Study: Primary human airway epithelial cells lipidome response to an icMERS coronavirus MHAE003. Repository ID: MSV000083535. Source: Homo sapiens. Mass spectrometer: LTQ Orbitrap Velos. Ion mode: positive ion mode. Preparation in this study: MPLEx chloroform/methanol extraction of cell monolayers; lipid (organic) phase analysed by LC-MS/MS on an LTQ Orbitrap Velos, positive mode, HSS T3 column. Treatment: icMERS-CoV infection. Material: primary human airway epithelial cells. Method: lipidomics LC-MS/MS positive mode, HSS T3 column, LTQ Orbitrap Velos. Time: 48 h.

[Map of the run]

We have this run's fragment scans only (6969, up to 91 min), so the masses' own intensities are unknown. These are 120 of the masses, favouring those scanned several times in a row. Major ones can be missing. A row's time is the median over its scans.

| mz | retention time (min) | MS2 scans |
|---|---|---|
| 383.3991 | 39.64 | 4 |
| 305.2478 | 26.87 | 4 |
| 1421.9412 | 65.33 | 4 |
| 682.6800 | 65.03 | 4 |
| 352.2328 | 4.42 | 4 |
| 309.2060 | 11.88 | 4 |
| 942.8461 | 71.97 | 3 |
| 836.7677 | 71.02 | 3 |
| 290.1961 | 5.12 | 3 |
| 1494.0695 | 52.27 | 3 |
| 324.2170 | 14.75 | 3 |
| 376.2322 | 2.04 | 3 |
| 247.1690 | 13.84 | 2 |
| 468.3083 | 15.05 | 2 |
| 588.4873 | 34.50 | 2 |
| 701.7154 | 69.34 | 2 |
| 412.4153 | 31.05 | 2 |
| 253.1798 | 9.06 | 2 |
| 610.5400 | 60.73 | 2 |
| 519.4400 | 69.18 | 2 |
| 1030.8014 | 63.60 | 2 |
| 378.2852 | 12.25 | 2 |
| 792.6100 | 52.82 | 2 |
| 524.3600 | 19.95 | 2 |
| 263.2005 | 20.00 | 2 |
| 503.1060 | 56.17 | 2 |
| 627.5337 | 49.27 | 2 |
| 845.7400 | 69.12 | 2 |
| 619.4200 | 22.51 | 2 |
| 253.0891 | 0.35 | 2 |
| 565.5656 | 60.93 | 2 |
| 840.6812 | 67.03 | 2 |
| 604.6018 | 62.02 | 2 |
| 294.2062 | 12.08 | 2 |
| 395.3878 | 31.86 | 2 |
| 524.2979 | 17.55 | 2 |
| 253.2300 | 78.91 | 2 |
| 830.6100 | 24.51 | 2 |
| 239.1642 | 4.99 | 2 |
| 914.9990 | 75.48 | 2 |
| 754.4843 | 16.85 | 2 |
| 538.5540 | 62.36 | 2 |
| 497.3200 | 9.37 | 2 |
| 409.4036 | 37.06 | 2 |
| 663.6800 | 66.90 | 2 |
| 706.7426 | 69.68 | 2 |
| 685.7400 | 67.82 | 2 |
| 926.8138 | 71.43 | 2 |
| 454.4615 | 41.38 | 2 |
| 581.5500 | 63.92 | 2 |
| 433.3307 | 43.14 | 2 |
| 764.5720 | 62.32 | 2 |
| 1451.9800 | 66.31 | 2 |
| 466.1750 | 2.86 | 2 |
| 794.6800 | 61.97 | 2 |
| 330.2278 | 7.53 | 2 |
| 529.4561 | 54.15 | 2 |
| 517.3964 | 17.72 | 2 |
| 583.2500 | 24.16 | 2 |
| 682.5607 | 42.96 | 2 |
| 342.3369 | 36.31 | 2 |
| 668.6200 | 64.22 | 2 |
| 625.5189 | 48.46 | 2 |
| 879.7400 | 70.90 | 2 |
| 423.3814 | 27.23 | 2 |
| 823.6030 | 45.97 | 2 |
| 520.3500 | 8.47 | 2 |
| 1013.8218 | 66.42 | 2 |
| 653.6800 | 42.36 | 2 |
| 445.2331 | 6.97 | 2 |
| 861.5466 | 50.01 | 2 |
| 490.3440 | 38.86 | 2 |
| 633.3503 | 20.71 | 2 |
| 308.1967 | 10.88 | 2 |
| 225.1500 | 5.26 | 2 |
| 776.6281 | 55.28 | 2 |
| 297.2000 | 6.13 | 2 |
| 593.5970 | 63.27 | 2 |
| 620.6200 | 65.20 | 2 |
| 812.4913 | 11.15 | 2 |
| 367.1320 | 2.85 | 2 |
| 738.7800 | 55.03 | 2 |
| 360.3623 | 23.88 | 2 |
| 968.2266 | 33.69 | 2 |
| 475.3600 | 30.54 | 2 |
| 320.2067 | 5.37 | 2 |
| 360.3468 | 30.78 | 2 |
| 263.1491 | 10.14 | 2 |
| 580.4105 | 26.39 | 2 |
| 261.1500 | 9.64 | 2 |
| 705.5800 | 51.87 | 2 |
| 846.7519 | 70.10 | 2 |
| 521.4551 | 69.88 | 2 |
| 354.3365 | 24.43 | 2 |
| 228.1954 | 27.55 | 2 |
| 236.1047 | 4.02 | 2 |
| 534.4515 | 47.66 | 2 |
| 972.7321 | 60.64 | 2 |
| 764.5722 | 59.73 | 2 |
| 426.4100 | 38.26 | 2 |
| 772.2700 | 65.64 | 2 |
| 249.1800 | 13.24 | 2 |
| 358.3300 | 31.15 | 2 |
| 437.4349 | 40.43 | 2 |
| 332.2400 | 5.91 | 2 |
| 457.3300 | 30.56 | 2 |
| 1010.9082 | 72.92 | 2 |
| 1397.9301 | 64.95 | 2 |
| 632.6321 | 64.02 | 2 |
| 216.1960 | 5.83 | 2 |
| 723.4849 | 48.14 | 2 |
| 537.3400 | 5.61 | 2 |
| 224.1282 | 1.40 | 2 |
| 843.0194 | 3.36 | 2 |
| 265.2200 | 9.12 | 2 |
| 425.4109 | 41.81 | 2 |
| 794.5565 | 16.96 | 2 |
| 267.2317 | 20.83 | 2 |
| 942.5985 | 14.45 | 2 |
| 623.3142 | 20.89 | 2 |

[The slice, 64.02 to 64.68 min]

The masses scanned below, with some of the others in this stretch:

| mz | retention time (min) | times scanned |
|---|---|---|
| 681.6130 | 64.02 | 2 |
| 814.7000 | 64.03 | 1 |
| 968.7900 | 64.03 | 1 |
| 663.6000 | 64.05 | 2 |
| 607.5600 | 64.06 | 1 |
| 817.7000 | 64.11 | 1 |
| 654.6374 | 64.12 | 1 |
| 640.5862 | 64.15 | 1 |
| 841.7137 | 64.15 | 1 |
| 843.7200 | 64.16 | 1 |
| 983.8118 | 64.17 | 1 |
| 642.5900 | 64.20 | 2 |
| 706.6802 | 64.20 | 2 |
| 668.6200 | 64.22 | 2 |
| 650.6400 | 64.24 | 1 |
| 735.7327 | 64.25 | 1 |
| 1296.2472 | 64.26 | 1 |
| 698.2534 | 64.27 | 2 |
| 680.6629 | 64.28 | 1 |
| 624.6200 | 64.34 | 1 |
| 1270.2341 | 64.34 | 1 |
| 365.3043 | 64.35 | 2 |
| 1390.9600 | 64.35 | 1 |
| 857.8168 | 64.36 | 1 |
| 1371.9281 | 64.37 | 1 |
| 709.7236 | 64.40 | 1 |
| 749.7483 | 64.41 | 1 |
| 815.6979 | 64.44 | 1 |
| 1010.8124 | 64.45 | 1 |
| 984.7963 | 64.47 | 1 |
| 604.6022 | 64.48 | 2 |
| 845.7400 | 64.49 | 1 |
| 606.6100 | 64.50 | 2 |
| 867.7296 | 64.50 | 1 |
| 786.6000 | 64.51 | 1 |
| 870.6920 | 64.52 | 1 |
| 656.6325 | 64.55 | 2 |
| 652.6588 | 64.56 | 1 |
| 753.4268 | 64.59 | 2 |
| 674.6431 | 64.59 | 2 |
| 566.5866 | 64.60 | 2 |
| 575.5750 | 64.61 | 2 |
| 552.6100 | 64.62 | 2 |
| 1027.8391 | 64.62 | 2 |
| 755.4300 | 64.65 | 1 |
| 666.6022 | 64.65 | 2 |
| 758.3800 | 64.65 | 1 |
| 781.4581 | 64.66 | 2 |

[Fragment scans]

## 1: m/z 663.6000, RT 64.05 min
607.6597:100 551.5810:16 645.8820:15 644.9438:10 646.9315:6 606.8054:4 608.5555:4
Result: Reads as inorganic or metal-containing ion. (p = 0.65)

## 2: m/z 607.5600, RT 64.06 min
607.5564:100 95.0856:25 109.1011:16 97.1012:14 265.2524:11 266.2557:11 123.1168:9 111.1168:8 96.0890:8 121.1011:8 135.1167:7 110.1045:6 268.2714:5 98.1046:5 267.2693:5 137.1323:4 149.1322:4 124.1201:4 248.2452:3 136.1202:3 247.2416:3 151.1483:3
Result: Ion formula probably C39H73O4+. What was isolated is the M+2 isotope of that ion. (p = 0.57)

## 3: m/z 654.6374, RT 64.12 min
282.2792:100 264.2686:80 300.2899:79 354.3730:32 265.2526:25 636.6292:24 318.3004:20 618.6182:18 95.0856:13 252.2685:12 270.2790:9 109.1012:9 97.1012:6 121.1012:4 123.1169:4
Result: Likely the lipid Cer 41:0;O3 (C41H83NO4, [M+H]+). (p = 0.77).
Peak formulas, by exact mass: 636.6292 = C41H82NO3+ (loss of H2O); 618.6182 = C41H80NO2+ (loss of 2 H2O); 354.3730 = C23H48NO+; 318.3004 = C18H40NO3+; 300.2899 = C18H38NO2+; 282.2792 = C18H36NO+; 270.2790 = C17H36NO+; 265.2526 = C18H33O+; 264.2686 = C18H34N+; 252.2685 = C17H34N+; 123.1169 = C9H15+; 121.1012 = C9H13+; 109.1012 = C8H13+; 97.1012 = C7H13+; 95.0856 = C7H11+

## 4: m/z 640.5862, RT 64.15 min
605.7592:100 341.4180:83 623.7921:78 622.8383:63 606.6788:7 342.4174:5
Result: Ion formula probably C39H78NO5+. Much of the strong signal is not assigned to this ion.

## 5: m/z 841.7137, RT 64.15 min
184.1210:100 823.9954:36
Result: A weak lead: SM 44:2;O2, C49H97N2O6P, [M+H]+. This scan alone may not settle the call. (p = 0.55)

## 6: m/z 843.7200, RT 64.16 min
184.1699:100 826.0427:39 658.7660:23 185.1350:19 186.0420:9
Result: A weak lead: SM 44:2;O2, C49H97N2O6P, [M+H]+. What was isolated is the M+2 isotope of that ion. (p = 0.59)

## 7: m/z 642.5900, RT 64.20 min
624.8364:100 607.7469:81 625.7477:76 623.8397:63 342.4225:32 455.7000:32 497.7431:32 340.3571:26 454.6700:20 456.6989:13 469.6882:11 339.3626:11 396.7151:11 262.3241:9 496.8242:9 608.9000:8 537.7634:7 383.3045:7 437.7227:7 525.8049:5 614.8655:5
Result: Reads as inorganic or metal-containing ion. (p = 0.65)

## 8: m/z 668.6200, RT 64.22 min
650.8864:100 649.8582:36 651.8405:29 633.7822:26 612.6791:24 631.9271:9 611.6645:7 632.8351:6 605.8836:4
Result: Ion formula probably C41H82NO5+. Much of the strong signal is not assigned to this ion.

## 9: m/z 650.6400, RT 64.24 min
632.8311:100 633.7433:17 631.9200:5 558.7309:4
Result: Reads as inorganic or metal-containing ion. (p = 0.65)

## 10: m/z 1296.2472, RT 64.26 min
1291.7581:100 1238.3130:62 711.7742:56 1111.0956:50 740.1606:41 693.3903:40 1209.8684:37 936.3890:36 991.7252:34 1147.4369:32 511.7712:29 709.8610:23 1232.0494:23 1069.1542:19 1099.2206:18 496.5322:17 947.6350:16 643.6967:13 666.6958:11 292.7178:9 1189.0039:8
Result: Ion formula probably C84H163N2O6+. This ion alone may not settle the call. Much of the strong signal is not assigned to this ion.

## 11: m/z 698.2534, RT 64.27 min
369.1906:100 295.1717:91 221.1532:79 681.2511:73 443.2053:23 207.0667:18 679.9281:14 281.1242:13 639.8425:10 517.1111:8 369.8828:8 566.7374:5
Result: Reads as siloxane background ion. This scan alone may not settle the call. (p = 0.93)

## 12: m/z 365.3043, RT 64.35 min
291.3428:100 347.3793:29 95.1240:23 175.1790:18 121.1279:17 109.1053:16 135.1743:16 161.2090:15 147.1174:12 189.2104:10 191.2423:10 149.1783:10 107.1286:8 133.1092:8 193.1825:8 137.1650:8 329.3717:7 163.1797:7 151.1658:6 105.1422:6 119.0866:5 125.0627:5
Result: The ion is C23H41O3+. This scan alone may not settle the call. Much of the strong signal is not assigned to this ion.

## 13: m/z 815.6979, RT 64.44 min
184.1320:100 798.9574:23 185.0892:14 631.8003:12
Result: Ion formula probably C47H96N2O6P+.

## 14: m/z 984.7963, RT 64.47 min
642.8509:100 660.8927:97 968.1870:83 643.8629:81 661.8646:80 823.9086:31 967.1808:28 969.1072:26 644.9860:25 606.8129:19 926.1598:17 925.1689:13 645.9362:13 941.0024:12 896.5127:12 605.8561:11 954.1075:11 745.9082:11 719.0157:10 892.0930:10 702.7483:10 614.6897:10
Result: Ion formula probably C64H106NO6+. This scan alone may not settle the call. Much of the strong signal is not assigned to this ion.

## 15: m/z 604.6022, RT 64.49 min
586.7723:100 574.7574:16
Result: The ion is C40H78NO2+. This scan alone may not settle the call. Much of the strong signal is not assigned to this ion.

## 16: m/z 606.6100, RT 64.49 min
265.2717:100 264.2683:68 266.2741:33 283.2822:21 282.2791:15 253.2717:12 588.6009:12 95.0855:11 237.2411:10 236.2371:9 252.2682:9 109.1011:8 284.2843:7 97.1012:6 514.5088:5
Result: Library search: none. No confident formula. Precursor loses H2O to 588.6009. Small ions: 109.1011 C8H13+, 97.1012 C7H13+, 95.0855 C7H11+.

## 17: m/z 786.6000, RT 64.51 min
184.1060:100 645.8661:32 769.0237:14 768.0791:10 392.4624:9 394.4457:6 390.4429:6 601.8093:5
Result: Ion formula probably C44H85NO8P+. Much of the strong signal is not assigned to this ion.

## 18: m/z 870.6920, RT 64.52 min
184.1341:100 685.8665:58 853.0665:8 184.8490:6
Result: A weak lead: PC 42:2, C50H97NO8P, [M]+. (p = 0.51).
Peak formulas, by exact mass: 184.1341 = C10H18NO2+

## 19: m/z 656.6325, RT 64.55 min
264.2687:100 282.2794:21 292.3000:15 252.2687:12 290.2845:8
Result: Ion formula probably C44H82NO2+. (p = 0.83).
Peak formulas, by exact mass: 292.3000 = C20H38N+; 290.2845 = C20H36N+; 282.2794 = C18H36NO+; 264.2687 = C18H34N+; 252.2687 = C17H34N+

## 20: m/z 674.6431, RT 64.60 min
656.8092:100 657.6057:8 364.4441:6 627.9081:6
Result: The ion is C42H85NNaO3+. This ion alone may not settle the call. Much of the strong signal is not assigned to this ion.

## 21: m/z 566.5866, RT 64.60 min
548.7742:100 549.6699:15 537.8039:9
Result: Ion formula probably C37H76NO2+. Much of the strong signal is not assigned to this ion.

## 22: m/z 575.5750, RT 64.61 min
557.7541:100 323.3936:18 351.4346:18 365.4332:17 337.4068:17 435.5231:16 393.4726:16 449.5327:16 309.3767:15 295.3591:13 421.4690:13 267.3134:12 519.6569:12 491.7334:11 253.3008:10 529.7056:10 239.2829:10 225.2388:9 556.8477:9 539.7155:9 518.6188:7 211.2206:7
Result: Ion formula probably C39H75O2+. This ion alone may not settle the call. Much of the strong signal is not assigned to this ion.

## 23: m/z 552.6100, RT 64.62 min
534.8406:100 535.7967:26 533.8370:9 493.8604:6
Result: Reads as inorganic or metal-containing ion. (p = 0.80)

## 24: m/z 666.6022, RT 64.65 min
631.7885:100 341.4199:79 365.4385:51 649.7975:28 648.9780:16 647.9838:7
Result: The ion is C41H80NO5+. This scan alone may not settle the call. Much of the strong signal is not assigned to this ion.

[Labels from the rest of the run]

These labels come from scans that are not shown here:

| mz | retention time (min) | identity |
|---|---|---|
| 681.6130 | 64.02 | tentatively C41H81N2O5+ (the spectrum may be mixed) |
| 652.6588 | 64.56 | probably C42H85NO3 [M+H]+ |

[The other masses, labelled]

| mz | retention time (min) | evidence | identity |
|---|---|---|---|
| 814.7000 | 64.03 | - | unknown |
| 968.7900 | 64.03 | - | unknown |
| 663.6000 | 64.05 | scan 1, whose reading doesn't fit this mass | unknown |
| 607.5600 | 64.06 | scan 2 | perhaps an isotope peak of C39H73O4+ |
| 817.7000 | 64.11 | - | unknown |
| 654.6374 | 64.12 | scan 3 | likely Cer 41:0;O3, C41H83NO4 [M+H]+ |
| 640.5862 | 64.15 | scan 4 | tentatively C39H78NO5+ (the spectrum may be mixed) |
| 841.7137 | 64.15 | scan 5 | tentatively SM 44:2;O2, C49H97N2O6P [M+H]+ |
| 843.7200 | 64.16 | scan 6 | perhaps an isotope peak of C49H98N2O6P+ |
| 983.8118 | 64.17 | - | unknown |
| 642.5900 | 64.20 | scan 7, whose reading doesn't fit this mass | unknown |
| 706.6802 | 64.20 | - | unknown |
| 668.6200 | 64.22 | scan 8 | tentatively C41H82NO5+ (the spectrum may be mixed) |
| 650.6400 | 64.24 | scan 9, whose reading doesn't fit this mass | unknown |
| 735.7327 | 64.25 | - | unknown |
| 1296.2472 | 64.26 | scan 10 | tentatively C84H163N2O6+ (the spectrum may be mixed) |
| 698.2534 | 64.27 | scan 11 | probably a siloxane background ion |
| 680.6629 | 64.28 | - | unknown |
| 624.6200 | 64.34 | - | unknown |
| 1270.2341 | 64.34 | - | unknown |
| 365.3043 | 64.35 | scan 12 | probably C23H41O3+ (the spectrum may be mixed) |
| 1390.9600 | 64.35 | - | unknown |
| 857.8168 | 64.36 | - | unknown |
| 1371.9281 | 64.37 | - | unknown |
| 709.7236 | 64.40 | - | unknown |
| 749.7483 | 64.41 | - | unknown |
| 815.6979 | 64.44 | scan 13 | tentatively C47H96N2O6P+ |
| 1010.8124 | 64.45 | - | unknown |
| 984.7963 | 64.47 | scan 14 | tentatively C64H106NO6+ (the spectrum may be mixed) |
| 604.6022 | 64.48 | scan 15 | probably C40H78NO2+ (the spectrum may be mixed) |
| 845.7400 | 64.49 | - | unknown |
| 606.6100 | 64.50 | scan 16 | unknown |
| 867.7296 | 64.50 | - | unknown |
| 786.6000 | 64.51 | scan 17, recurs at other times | tentatively C44H85NO8P+ (the spectrum may be mixed) (perhaps background, or a peak's tail) |
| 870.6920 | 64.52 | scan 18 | tentatively PC 42:2, C50H97NO8P [M]+ |
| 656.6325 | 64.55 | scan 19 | tentatively C44H82NO2+ |
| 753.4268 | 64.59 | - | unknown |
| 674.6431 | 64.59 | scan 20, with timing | probably [M+Na]+ of the molecule that gives 652.6588 (C42H85NO3) |
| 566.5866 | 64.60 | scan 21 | tentatively C37H76NO2+ (the spectrum may be mixed) |
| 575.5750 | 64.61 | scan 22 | tentatively C39H75O2+ (the spectrum may be mixed) |
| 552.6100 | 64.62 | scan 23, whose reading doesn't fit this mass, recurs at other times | unknown (perhaps background, or a peak's tail) |
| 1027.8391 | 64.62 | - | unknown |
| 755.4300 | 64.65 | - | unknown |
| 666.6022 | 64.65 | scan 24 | probably C41H80NO5+ (the spectrum may be mixed) |
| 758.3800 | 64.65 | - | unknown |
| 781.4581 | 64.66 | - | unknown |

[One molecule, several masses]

- At 64.56 min, 2 masses probably come from one molecule, C42H85NO3: 652.6588 [M+H]+ and 674.6431 [M+Na]+.